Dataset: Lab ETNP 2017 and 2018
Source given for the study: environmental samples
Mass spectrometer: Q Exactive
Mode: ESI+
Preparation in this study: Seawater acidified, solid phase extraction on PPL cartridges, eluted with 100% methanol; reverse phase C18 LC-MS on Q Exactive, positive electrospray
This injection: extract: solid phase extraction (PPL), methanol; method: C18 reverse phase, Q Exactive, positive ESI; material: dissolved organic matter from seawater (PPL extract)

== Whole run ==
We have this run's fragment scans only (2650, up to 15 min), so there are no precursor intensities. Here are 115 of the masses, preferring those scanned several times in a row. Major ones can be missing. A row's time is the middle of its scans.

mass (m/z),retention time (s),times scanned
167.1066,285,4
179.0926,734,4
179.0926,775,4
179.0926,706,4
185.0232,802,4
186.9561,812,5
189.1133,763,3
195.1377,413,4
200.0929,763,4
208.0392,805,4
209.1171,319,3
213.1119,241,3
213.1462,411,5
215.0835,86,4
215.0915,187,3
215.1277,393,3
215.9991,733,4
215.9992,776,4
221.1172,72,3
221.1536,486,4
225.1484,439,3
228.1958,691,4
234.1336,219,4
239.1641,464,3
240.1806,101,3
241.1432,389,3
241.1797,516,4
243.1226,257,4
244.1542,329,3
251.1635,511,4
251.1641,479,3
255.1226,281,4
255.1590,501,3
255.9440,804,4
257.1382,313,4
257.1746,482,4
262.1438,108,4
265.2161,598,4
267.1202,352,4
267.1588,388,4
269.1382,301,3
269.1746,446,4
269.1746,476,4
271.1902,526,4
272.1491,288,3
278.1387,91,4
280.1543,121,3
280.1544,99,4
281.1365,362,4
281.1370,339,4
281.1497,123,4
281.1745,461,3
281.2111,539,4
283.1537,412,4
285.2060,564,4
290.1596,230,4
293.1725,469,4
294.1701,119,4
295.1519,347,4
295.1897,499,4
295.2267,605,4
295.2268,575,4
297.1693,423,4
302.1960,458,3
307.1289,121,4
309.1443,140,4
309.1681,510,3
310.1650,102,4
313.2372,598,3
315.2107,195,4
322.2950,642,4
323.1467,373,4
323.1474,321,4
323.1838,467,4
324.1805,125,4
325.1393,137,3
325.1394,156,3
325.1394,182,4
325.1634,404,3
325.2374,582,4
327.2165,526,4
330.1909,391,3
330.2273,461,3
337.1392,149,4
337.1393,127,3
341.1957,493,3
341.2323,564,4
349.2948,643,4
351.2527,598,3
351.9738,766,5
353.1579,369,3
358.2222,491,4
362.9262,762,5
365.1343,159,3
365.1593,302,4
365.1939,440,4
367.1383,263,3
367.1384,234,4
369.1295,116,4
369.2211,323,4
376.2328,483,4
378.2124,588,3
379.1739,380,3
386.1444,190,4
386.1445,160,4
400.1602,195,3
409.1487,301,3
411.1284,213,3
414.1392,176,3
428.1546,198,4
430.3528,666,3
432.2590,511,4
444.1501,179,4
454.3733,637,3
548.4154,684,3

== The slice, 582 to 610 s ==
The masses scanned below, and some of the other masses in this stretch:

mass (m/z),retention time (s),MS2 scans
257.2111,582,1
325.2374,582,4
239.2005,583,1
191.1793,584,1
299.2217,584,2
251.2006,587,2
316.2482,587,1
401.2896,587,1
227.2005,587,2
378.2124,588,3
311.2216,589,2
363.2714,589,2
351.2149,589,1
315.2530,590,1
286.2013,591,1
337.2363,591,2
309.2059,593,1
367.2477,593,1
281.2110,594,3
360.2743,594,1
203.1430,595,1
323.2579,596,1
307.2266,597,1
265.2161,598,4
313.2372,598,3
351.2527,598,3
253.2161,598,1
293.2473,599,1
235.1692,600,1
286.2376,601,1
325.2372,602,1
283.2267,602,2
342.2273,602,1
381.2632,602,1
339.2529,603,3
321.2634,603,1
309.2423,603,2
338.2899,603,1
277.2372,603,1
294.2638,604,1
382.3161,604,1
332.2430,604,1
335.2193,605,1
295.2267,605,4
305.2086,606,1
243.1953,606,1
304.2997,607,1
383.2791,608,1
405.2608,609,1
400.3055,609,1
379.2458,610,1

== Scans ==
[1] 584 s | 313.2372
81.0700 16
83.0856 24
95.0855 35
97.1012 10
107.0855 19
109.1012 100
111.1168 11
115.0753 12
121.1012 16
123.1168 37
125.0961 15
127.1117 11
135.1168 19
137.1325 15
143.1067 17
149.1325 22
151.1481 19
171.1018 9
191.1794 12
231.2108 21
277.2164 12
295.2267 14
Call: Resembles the [M+H]+ spectrum of Nephrosteranic acid (CCCCCCCCCCCC1OC(=O)C(C)C1C(=O)O, m/z 299.2217); the precursor differs by +CH2. (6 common, 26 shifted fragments) So [M+H]+ of C18H32O4. Treat the relationship as a lead only.
Assigned peaks: m/z 81.0700 C6H9+; m/z 83.0856 C6H11+; m/z 95.0855 C7H11+; m/z 97.1012 C7H13+; m/z 107.0855 C8H11+; m/z 109.1012 C8H13+; m/z 111.1168 C8H15+; m/z 125.0961 C8H13O+; m/z 135.1168 C10H15+; m/z 137.1325 C10H17+; m/z 149.1325 C11H17+; m/z 151.1481 C11H19+; m/z 191.1794 C14H23+; m/z 231.2108 C17H27+; m/z 277.2164 C18H29O2+ (2 H2O lost); m/z 295.2267 C18H31O3+ (H2O lost)

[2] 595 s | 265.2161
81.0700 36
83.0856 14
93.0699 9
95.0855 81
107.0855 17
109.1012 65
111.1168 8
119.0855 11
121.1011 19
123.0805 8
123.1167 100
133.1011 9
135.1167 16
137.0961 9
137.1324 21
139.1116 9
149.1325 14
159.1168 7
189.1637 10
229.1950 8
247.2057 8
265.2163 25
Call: Ion formula C17H29O2+; adduct and structure open.
Assigned peaks: m/z 81.0700 C6H9+; m/z 83.0856 C6H11+; m/z 93.0699 C7H9+; m/z 95.0855 C7H11+; m/z 107.0855 C8H11+; m/z 109.1012 C8H13+; m/z 111.1168 C8H15+; m/z 119.0855 C9H11+; m/z 135.1167 C10H15+; m/z 137.1324 C10H17+; m/z 139.1116 C9H15O+; m/z 149.1325 C11H17+; m/z 189.1637 C14H21+ (C3H8O2 lost); m/z 229.1950 C17H25+ (2 H2O lost); m/z 247.2057 C17H27O+ (H2O lost); m/z 265.2163 precursor

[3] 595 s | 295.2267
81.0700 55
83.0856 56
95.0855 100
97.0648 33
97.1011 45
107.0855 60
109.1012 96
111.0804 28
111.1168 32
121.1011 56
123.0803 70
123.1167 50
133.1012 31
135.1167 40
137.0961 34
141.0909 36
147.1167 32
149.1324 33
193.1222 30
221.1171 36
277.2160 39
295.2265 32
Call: Ion formula C18H31O3+; adduct and structure open.
Assigned peaks: m/z 81.0700 C6H9+; m/z 83.0856 C6H11+; m/z 95.0855 C7H11+; m/z 97.0648 C6H9O+; m/z 97.1011 C7H13+; m/z 107.0855 C8H11+; m/z 109.1012 C8H13+; m/z 111.0804 C7H11O+; m/z 111.1168 C8H15+; m/z 135.1167 C10H15+; m/z 141.0909 C8H13O2+; m/z 147.1167 C11H15+; m/z 149.1324 C11H17+; m/z 193.1222 C12H17O2+; m/z 277.2160 C18H29O2+ (H2O lost); m/z 295.2265 precursor

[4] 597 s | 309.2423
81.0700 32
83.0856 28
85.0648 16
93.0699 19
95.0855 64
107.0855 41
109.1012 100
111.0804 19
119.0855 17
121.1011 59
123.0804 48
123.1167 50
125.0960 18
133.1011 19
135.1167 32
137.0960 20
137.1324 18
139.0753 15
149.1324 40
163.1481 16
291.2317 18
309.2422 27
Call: Ion formula C19H33O3+; adduct and structure open.
Assigned peaks: m/z 81.0700 C6H9+; m/z 83.0856 C6H11+; m/z 85.0648 C5H9O+; m/z 93.0699 C7H9+; m/z 95.0855 C7H11+; m/z 107.0855 C8H11+; m/z 109.1012 C8H13+; m/z 111.0804 C7H11O+; m/z 119.0855 C9H11+; m/z 125.0960 C8H13O+; m/z 135.1167 C10H15+; m/z 137.1324 C10H17+; m/z 139.0753 C8H11O2+; m/z 149.1324 C11H17+; m/z 163.1481 C12H19+; m/z 291.2317 C19H31O2+ (H2O lost); m/z 309.2422 precursor

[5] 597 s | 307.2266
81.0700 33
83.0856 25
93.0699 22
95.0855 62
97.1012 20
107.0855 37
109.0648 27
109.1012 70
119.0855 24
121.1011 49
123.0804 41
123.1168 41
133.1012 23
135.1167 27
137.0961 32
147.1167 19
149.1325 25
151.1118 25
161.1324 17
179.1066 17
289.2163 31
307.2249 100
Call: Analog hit: FA 18:3;O2 | [M+H-H2O]+ | delta +14.0157 | +CH2. (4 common, 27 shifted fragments) That gives C19H31O3+. Most simply one more CH2 (methylated form or homolog), position undetermined. The formula is firmer than the structure.
Assigned peaks: m/z 81.0700 C6H9+; m/z 83.0856 C6H11+; m/z 93.0699 C7H9+; m/z 95.0855 C7H11+; m/z 97.1012 C7H13+; m/z 107.0855 C8H11+; m/z 109.0648 C7H9O+; m/z 109.1012 C8H13+; m/z 119.0855 C9H11+; m/z 135.1167 C10H15+; m/z 147.1167 C11H15+; m/z 149.1325 C11H17+; m/z 151.1118 C10H15O+; m/z 161.1324 C12H17+; m/z 289.2163 C19H29O2+ (H2O lost); m/z 307.2249 precursor

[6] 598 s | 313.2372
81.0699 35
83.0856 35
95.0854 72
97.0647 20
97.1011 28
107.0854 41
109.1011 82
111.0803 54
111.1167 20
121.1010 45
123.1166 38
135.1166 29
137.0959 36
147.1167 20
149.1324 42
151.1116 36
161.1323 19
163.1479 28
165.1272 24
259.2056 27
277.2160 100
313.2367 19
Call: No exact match. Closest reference: FA 18:2;O3 ([M+H-H2O]+ 311.2217), shifted by +2.0157 (+H2). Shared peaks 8, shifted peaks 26. Ion formula C18H33O4+. The scaffold is a hypothesis.
Assigned peaks: m/z 81.0699 C6H9+; m/z 83.0856 C6H11+; m/z 95.0854 C7H11+; m/z 97.0647 C6H9O+; m/z 97.1011 C7H13+; m/z 107.0854 C8H11+; m/z 109.1011 C8H13+; m/z 111.0803 C7H11O+; m/z 111.1167 C8H15+; m/z 135.1166 C10H15+; m/z 147.1167 C11H15+; m/z 149.1324 C11H17+; m/z 151.1116 C10H15O+; m/z 161.1323 C12H17+; m/z 163.1479 C12H19+; m/z 165.1272 C11H17O+; m/z 259.2056 C18H27O+ (3 H2O lost); m/z 277.2160 C18H29O2+ (2 H2O lost); m/z 313.2367 precursor

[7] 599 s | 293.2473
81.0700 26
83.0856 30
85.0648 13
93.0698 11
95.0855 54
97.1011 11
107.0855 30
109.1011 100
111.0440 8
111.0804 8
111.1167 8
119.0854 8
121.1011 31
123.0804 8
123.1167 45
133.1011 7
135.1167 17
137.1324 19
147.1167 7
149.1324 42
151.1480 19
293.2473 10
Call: C19H33O2+; most likely C19H32O2 as [M+H]+. No structure assigned. Class: Fatty Acyls.
Assigned peaks: m/z 81.0700 C6H9+; m/z 83.0856 C6H11+; m/z 85.0648 C5H9O+; m/z 93.0698 C7H9+; m/z 95.0855 C7H11+; m/z 97.1011 C7H13+; m/z 107.0855 C8H11+; m/z 109.1011 C8H13+; m/z 111.0440 C6H7O2+; m/z 111.0804 C7H11O+; m/z 111.1167 C8H15+; m/z 119.0854 C9H11+; m/z 135.1167 C10H15+; m/z 137.1324 C10H17+; m/z 147.1167 C11H15+; m/z 149.1324 C11H17+; m/z 151.1480 C11H19+; m/z 293.2473 precursor

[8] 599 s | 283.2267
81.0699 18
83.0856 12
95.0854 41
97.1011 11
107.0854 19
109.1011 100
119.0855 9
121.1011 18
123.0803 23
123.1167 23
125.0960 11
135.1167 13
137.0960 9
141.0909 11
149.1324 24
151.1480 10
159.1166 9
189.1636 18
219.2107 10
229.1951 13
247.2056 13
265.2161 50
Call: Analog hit: FA 18:2;O | [M+H]+ | delta -14.0157 | -CH2. (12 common, 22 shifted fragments) Likely C17H30O3, observed as [M+H]+. The formula is firmer than the structure.
Assigned peaks: m/z 81.0699 C6H9+; m/z 83.0856 C6H11+; m/z 95.0854 C7H11+; m/z 97.1011 C7H13+; m/z 107.0854 C8H11+; m/z 109.1011 C8H13+; m/z 119.0855 C9H11+; m/z 125.0960 C8H13O+; m/z 135.1167 C10H15+; m/z 141.0909 C8H13O2+; m/z 149.1324 C11H17+; m/z 151.1480 C11H19+; m/z 219.2107 C16H27+ (CH2O2 + H2O lost); m/z 229.1951 C17H25+ (3 H2O lost); m/z 247.2056 C17H27O+ (2 H2O lost); m/z 265.2161 C17H29O2+ (H2O lost)

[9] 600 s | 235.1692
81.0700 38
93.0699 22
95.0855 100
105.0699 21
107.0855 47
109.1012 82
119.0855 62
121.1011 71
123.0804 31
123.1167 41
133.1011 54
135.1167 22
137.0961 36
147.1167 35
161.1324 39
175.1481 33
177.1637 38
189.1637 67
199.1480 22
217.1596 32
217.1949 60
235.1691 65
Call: Ion formula C15H23O2+; adduct and structure open.
Assigned peaks: m/z 81.0700 C6H9+; m/z 93.0699 C7H9+; m/z 95.0855 C7H11+; m/z 105.0699 C8H9+; m/z 107.0855 C8H11+; m/z 109.1012 C8H13+; m/z 119.0855 C9H11+; m/z 135.1167 C10H15+; m/z 147.1167 C11H15+ (C4H8O2 lost); m/z 161.1324 C12H17+ (C3H6O2 lost); m/z 175.1481 C13H19+ (C2H4O2 lost); m/z 177.1637 C13H21+ (C2H2O2 lost); m/z 189.1637 C14H21+ (CH2O2 lost); m/z 199.1480 C15H19+ (2 H2O lost); m/z 217.1596 C15H21O+ (H2O lost); m/z 235.1691 precursor

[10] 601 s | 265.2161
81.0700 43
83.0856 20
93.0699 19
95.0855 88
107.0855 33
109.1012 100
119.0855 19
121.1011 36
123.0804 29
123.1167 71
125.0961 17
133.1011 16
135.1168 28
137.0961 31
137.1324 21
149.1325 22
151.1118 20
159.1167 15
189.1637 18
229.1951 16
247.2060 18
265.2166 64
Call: Appears at about the same time as scan 8, and the two masses fit one molecule, C17H30O3, as [M+H]+ there and [M+H-H2O]+ here. So this ion is probably C17H29O2+.
Assigned peaks: m/z 81.0700 C6H9+; m/z 83.0856 C6H11+; m/z 93.0699 C7H9+; m/z 95.0855 C7H11+; m/z 107.0855 C8H11+; m/z 109.1012 C8H13+; m/z 119.0855 C9H11+; m/z 125.0961 C8H13O+; m/z 135.1168 C10H15+; m/z 137.1324 C10H17+; m/z 149.1325 C11H17+; m/z 151.1118 C10H15O+; m/z 189.1637 C14H21+ (C3H8O2 lost); m/z 229.1951 C17H25+ (2 H2O lost); m/z 247.2060 C17H27O+ (H2O lost); m/z 265.2166 precursor

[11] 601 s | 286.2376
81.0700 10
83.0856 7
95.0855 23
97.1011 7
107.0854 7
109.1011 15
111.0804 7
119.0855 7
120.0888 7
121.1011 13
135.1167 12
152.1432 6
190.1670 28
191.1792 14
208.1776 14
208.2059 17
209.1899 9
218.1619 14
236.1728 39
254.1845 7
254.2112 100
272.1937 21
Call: C16H32NO3+; most likely C16H31NO3 as [M+H]+. No structure assigned.
Assigned peaks: m/z 81.0700 C6H9+; m/z 83.0856 C6H11+; m/z 95.0855 C7H11+; m/z 97.1011 C7H13+; m/z 107.0854 C8H11+; m/z 109.1011 C8H13+; m/z 111.0804 C7H11O+; m/z 119.0855 C9H11+; m/z 135.1167 C10H15+; m/z 152.1432 C10H18N+; m/z 191.1792 C14H23+; m/z 208.2059 C14H26N+ (C2H6O3 lost); m/z 209.1899 C14H25O+ (C2H7NO2 lost); m/z 254.2112 C15H28NO2+ (CH4O lost)

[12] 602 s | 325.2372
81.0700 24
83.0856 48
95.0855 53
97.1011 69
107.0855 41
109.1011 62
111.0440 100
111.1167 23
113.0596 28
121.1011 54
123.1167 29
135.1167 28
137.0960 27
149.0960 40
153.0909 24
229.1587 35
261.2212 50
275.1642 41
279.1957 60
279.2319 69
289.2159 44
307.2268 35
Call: Ion formula C19H33O4+; adduct and structure open.
Assigned peaks: m/z 81.0700 C6H9+; m/z 83.0856 C6H11+; m/z 95.0855 C7H11+; m/z 97.1011 C7H13+; m/z 107.0855 C8H11+; m/z 109.1011 C8H13+; m/z 111.0440 C6H7O2+; m/z 111.1167 C8H15+; m/z 113.0596 C6H9O2+; m/z 135.1167 C10H15+; m/z 149.0960 C10H13O+; m/z 153.0909 C9H13O2+; m/z 229.1587 C16H21O+; m/z 261.2212 C18H29O+ (CH2O2 + H2O lost); m/z 279.1957 C17H27O3+ (C2H6O lost); m/z 279.2319 C18H31O2+ (CH2O2 lost); m/z 289.2159 C19H29O2+ (2 H2O lost); m/z 307.2268 C19H31O3+ (H2O lost)

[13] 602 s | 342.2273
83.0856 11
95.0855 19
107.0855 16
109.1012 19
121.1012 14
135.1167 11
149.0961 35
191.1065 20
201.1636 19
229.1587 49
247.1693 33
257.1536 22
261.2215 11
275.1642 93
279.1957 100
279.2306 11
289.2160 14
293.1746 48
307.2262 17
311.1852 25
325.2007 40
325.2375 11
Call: C18H32NO5+; most likely C18H28O5 as [M+NH4]+. No structure assigned.
Assigned peaks: m/z 83.0856 C6H11+; m/z 95.0855 C7H11+; m/z 107.0855 C8H11+; m/z 109.1012 C8H13+; m/z 135.1167 C10H15+; m/z 149.0961 C10H13O+; m/z 201.1636 C15H21+; m/z 229.1587 C16H21O+; m/z 247.1693 C16H23O2+; m/z 257.1536 C17H21O2+; m/z 275.1642 C17H23O3+; m/z 279.1957 C17H27O3+ (CH5NO2 lost); m/z 293.1746 C17H25O4+; m/z 311.1852 C17H27O5+ (CH5N lost); m/z 325.2007 C18H29O5+ (NH3 lost)

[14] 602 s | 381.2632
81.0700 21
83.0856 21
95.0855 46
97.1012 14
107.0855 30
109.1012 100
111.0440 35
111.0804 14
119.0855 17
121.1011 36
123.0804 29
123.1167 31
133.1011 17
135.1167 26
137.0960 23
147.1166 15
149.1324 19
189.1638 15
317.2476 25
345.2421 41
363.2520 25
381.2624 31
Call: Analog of Muronic acid (C=C1C(=O)OC(CCCCCCCCCCCCCC(C)=O)C1C(=O)O); mass difference +14.0157, +CH2. 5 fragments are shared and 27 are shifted. Likely C22H36O5, observed as [M+H]+. Treat the relationship as a lead only.
Assigned peaks: m/z 81.0700 C6H9+; m/z 83.0856 C6H11+; m/z 95.0855 C7H11+; m/z 97.1012 C7H13+; m/z 107.0855 C8H11+; m/z 109.1012 C8H13+; m/z 111.0804 C7H11O+; m/z 119.0855 C9H11+; m/z 135.1167 C10H15+; m/z 147.1166 C11H15+; m/z 149.1324 C11H17+; m/z 189.1638 C14H21+; m/z 317.2476 C21H33O2+ (CH2O2 + H2O lost); m/z 345.2421 C22H33O3+ (2 H2O lost); m/z 363.2520 C22H35O4+ (H2O lost); m/z 381.2624 precursor

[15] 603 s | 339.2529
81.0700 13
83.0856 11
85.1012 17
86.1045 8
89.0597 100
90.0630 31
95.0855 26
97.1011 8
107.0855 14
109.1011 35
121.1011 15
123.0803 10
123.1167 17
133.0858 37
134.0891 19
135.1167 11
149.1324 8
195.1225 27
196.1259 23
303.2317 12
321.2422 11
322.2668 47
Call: C20H35O4+; most likely C20H34O4 as [M+H]+. No structure assigned.
Assigned peaks: m/z 81.0700 C6H9+; m/z 83.0856 C6H11+; m/z 85.1012 C6H13+; m/z 95.0855 C7H11+; m/z 97.1011 C7H13+; m/z 107.0855 C8H11+; m/z 109.1011 C8H13+; m/z 135.1167 C10H15+; m/z 149.1324 C11H17+; m/z 303.2317 C20H31O2+ (2 H2O lost); m/z 321.2422 C20H33O3+ (H2O lost)

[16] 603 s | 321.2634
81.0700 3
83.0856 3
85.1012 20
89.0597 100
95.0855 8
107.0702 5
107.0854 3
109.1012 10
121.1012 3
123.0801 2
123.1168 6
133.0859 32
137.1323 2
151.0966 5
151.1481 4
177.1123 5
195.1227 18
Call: C17H37O5+; most likely C17H36O5 as [M+H]+. No structure assigned. Class: Organooxygen compounds.
Assigned peaks: m/z 85.1012 C6H13+; m/z 95.0855 C7H11+; m/z 107.0702 C4H11O3+; m/z 109.1012 C8H13+; m/z 151.0966 C6H15O4+; m/z 195.1227 C8H19O5+
Chance of each structure for C17H36O5 [M+H]+: 2-[2-[2-(2-nonoxyethoxy)ethoxy]ethoxy]ethanol, CCCCCCCCCOCCOCCOCCOCCO, p=0.49; 2-[2-[2-[2-(7-methyloctoxy)ethoxy]ethoxy]ethoxy]ethanol, CC(C)CCCCCCOCCOCCOCCOCCO, p=0.04; 2-[2-[2-[2-(2-methyloctoxy)ethoxy]ethoxy]ethoxy]ethanol, CCCCCCC(C)COCCOCCOCCOCCO, p=0.04; 2-[2-[2-[2-(3-methyloctoxy)ethoxy]ethoxy]ethoxy]ethanol, CCCCCC(C)CCOCCOCCOCCOCCO, p=0.04; 2-[2-[2-[2-(6-methyloctoxy)ethoxy]ethoxy]ethoxy]ethanol, CCC(C)CCCCCOCCOCCOCCOCCO, p=0.03; none of these, p=0.36

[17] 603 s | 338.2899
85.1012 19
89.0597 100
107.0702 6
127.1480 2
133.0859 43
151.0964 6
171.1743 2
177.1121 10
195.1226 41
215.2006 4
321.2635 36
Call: Appears at about the same time as scan 16, and the two masses fit one molecule, C17H36O5, as [M+H]+ there and [M+NH4]+ here. So this ion is probably C17H40NO5+.
Assigned peaks: m/z 85.1012 C6H13+; m/z 107.0702 C4H11O3+; m/z 151.0964 C6H15O4+; m/z 195.1226 C8H19O5+; m/z 321.2635 C17H37O5+ (NH3 lost)
Chance of each structure for C17H36O5 [M+NH4]+: 2-[2-[2-(2-nonoxyethoxy)ethoxy]ethoxy]ethanol, CCCCCCCCCOCCOCCOCCOCCO, p=0.34; 2-[2-[2-[2-(7-methyloctoxy)ethoxy]ethoxy]ethoxy]ethanol, CC(C)CCCCCCOCCOCCOCCOCCO, p=0.06; none of these, p=0.60

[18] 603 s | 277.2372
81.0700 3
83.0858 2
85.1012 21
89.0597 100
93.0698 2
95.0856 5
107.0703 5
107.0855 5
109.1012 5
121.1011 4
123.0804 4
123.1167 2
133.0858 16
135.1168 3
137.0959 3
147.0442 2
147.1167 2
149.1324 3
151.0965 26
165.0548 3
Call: Tentatively 2-[2-(2-nonoxyethoxy)ethoxy]ethanol, CCCCCCCCCOCCOCCOCCO (C15H32O4, [M+H]+). Class: Organooxygen compounds.
Assigned peaks: m/z 85.1012 C6H13+; m/z 95.0856 C7H11+; m/z 107.0703 C4H11O3+; m/z 107.0855 C8H11+; m/z 109.1012 C8H13+; m/z 151.0965 C6H15O4+
Chance of each structure for C15H32O4 [M+H]+: 2-[2-(2-nonoxyethoxy)ethoxy]ethanol, CCCCCCCCCOCCOCCOCCO, p=0.58; none of these, p=0.42

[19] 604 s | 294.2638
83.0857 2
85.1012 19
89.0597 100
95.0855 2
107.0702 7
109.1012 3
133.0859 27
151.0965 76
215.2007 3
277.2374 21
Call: Comes out with scan 18, and the two masses fit one molecule, C15H32O4, as [M+H]+ there and [M+NH4]+ here. That would make the ion C15H36NO4+.
Assigned peaks: m/z 85.1012 C6H13+; m/z 107.0702 C4H11O3+; m/z 151.0965 C6H15O4+; m/z 277.2374 C15H33O4+ (NH3 lost)
Chance of each structure for C15H32O4 [M+NH4]+: 2-[2-(2-nonoxyethoxy)ethoxy]ethanol, CCCCCCCCCOCCOCCOCCO, p=0.45; 2-[2-[2-(7-methyloctoxy)ethoxy]ethoxy]ethanol, CC(C)CCCCCCOCCOCCOCCO, p=0.04; none of these, p=0.51

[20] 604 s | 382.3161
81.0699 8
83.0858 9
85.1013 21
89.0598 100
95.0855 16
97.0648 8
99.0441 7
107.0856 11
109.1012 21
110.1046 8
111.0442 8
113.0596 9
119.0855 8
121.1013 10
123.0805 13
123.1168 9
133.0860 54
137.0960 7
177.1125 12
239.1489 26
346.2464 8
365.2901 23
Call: C19H44NO6+; most likely C19H40O6 as [M+NH4]+. No structure assigned. Class: Organooxygen compounds.
Assigned peaks: m/z 81.0699 C6H9+; m/z 83.0858 C6H11+; m/z 85.1013 C6H13+; m/z 89.0598 C4H9O2+; m/z 95.0855 C7H11+; m/z 97.0648 C6H9O+; m/z 99.0441 C5H7O2+; m/z 107.0856 C8H11+; m/z 109.1012 C8H13+; m/z 111.0442 C6H7O2+; m/z 113.0596 C6H9O2+; m/z 119.0855 C9H11+; m/z 177.1125 C8H17O4+; m/z 239.1489 C10H23O6+; m/z 365.2901 C19H41O6+ (NH3 lost)
Chance of each structure for C19H40O6 [M+NH4]+: 3,6,9,12,15-Pentaoxatetracosan-1-ol, CCCCCCCCCOCCOCCOCCOCCOCCO, p=0.32; none of these, p=0.68

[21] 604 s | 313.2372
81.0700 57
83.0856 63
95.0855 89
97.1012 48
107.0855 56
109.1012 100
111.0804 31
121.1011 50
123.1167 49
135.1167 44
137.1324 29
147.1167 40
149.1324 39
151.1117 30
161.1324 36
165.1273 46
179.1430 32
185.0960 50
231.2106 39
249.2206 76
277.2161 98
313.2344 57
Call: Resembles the [M+H]+ spectrum of FA 18:2 (m/z 281.2475); the precursor differs by +O2. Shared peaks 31, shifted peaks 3. Likely C18H32O4, observed as [M+H]+. Treat the relationship as a lead only.
Assigned peaks: m/z 81.0700 C6H9+; m/z 83.0856 C6H11+; m/z 95.0855 C7H11+; m/z 97.1012 C7H13+; m/z 107.0855 C8H11+; m/z 109.1012 C8H13+; m/z 111.0804 C7H11O+; m/z 135.1167 C10H15+; m/z 137.1324 C10H17+; m/z 147.1167 C11H15+; m/z 149.1324 C11H17+; m/z 151.1117 C10H15O+; m/z 161.1324 C12H17+; m/z 165.1273 C11H17O+; m/z 179.1430 C12H19O+; m/z 277.2161 C18H29O2+ (2 H2O lost); m/z 313.2344 precursor

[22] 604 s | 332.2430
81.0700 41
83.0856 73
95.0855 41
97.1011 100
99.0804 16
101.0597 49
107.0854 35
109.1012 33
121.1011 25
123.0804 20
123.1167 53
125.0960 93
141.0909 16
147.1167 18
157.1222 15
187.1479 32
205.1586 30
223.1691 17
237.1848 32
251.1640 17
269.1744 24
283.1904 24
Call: Ion formula C17H34NO5+; adduct and structure open.
Assigned peaks: m/z 81.0700 C6H9+; m/z 83.0856 C6H11+; m/z 95.0855 C7H11+; m/z 97.1011 C7H13+; m/z 99.0804 C6H11O+; m/z 101.0597 C5H9O2+; m/z 107.0854 C8H11+; m/z 109.1012 C8H13+; m/z 125.0960 C8H13O+; m/z 141.0909 C8H13O2+; m/z 147.1167 C11H15+; m/z 157.1222 C9H17O2+; m/z 187.1479 C14H19+; m/z 205.1586 C14H21O+; m/z 223.1691 C14H23O2+; m/z 237.1848 C15H25O2+; m/z 251.1640 C15H23O3+; m/z 269.1744 C15H25O4+; m/z 283.1904 C16H27O4+

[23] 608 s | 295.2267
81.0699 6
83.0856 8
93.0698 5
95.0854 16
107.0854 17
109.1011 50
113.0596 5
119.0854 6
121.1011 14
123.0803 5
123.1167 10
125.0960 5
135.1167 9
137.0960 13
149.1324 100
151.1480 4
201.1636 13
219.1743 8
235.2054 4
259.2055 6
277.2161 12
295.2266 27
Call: Ion formula C18H31O3+; adduct and structure open.
Assigned peaks: m/z 81.0699 C6H9+; m/z 83.0856 C6H11+; m/z 93.0698 C7H9+; m/z 95.0854 C7H11+; m/z 107.0854 C8H11+; m/z 109.1011 C8H13+; m/z 113.0596 C6H9O2+; m/z 119.0854 C9H11+; m/z 125.0960 C8H13O+; m/z 135.1167 C10H15+; m/z 149.1324 C11H17+; m/z 151.1480 C11H19+; m/z 201.1636 C15H21+; m/z 219.1743 C15H23O+ (C3H8O2 lost); m/z 235.2054 C16H27O+ (C2H4O2 lost); m/z 259.2055 C18H27O+ (2 H2O lost); m/z 277.2161 C18H29O2+ (H2O lost); m/z 295.2266 precursor

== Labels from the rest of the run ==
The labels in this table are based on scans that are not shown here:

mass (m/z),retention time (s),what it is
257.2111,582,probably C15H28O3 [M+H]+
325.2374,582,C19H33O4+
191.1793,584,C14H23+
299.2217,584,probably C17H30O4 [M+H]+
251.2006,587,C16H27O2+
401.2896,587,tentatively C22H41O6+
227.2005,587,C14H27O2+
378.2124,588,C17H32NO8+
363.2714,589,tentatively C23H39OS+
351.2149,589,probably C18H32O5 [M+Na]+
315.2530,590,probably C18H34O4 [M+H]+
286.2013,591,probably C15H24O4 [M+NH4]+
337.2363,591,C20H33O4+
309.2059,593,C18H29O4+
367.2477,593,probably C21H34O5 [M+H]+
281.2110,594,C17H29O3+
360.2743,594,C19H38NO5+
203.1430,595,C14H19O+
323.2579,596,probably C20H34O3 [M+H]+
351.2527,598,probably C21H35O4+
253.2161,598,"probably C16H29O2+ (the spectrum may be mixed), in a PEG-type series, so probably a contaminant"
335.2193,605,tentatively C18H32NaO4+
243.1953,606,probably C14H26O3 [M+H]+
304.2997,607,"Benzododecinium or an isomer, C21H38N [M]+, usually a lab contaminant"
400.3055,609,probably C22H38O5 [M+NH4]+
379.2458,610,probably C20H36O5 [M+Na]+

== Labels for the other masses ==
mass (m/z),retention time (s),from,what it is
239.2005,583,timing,probably [M+H-H2O]+ of the molecule that gives 257.2111 (C15H28O3)
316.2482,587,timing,probably [M+NH4]+ of the molecule that gives 299.2217 (C17H30O4)
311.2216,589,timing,probably [M+H-H2O]+ of the molecule that gives 351.2149 (C18H32O5)
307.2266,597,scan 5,C19H31O3+
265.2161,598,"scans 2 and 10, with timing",probably [M+H-H2O]+ of the molecule that gives 283.2267 (C17H30O3)
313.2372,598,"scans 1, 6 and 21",probably C18H32O4 [M+H]+
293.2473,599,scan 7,probably C19H32O2 [M+H]+
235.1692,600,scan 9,C15H23O2+
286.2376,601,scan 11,probably C16H31NO3 [M+H]+
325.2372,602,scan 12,C19H33O4+
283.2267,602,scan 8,probably C17H30O3 [M+H]+
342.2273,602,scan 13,probably C18H28O5 [M+NH4]+
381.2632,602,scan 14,probably C22H36O5 [M+H]+
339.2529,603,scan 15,probably C20H34O4 [M+H]+
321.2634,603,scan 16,probably C17H36O5 [M+H]+
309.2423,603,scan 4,C19H33O3+
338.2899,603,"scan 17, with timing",probably [M+NH4]+ of the molecule that gives 321.2634 (C17H36O5)
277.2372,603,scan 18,"tentatively 2-[2-(2-nonoxyethoxy)ethoxy]ethanol, C15H32O4 [M+H]+, usually a lab contaminant"
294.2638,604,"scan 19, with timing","probably [M+NH4]+ of the molecule that gives 277.2372 (tentatively 2-[2-(2-nonoxyethoxy)ethoxy]ethanol), usually a lab contaminant"
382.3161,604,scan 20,probably C19H40O6 [M+NH4]+
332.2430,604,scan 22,C17H34NO5+
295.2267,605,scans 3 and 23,C18H31O3+
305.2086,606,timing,probably [M+Na]+ of the molecule that gives 283.2267 (C17H30O3)
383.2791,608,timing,probably [M+H]+ of the molecule that gives 400.3055 (C22H38O5)
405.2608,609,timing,probably [M+Na]+ of the molecule that gives 400.3055 (C22H38O5)

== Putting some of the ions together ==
- At 582 s, 2 masses probably come from one molecule, C15H28O3: 257.2111 [M+H]+ and 239.2005 [M+H-H2O]+.
- At 584 s, 2 masses probably come from one molecule, C17H30O4: 299.2217 [M+H]+ and 316.2482 [M+NH4]+.
- At 589 s, 2 masses probably come from one molecule, C18H32O5: 351.2149 [M+Na]+ and 311.2216 [M+H-H2O]+.
- At 602 s, 3 masses probably come from one molecule, C17H30O3: 283.2267 [M+H]+, 305.2086 [M+Na]+ and 265.2161 [M+H-H2O]+.
- At 603 s, 2 masses probably come from one molecule, C17H36O5: 321.2634 [M+H]+ and 338.2899 [M+NH4]+.
- At 603 s, 2 masses probably come from one molecule, tentatively 2-[2-(2-nonoxyethoxy)ethoxy]ethanol (C15H32O4), usually a lab contaminant: 277.2372 [M+H]+ and 294.2638 [M+NH4]+.
- At 609 s, 3 masses probably come from one molecule, C22H38O5: 400.3055 [M+NH4]+, 383.2791 [M+H]+ and 405.2608 [M+Na]+.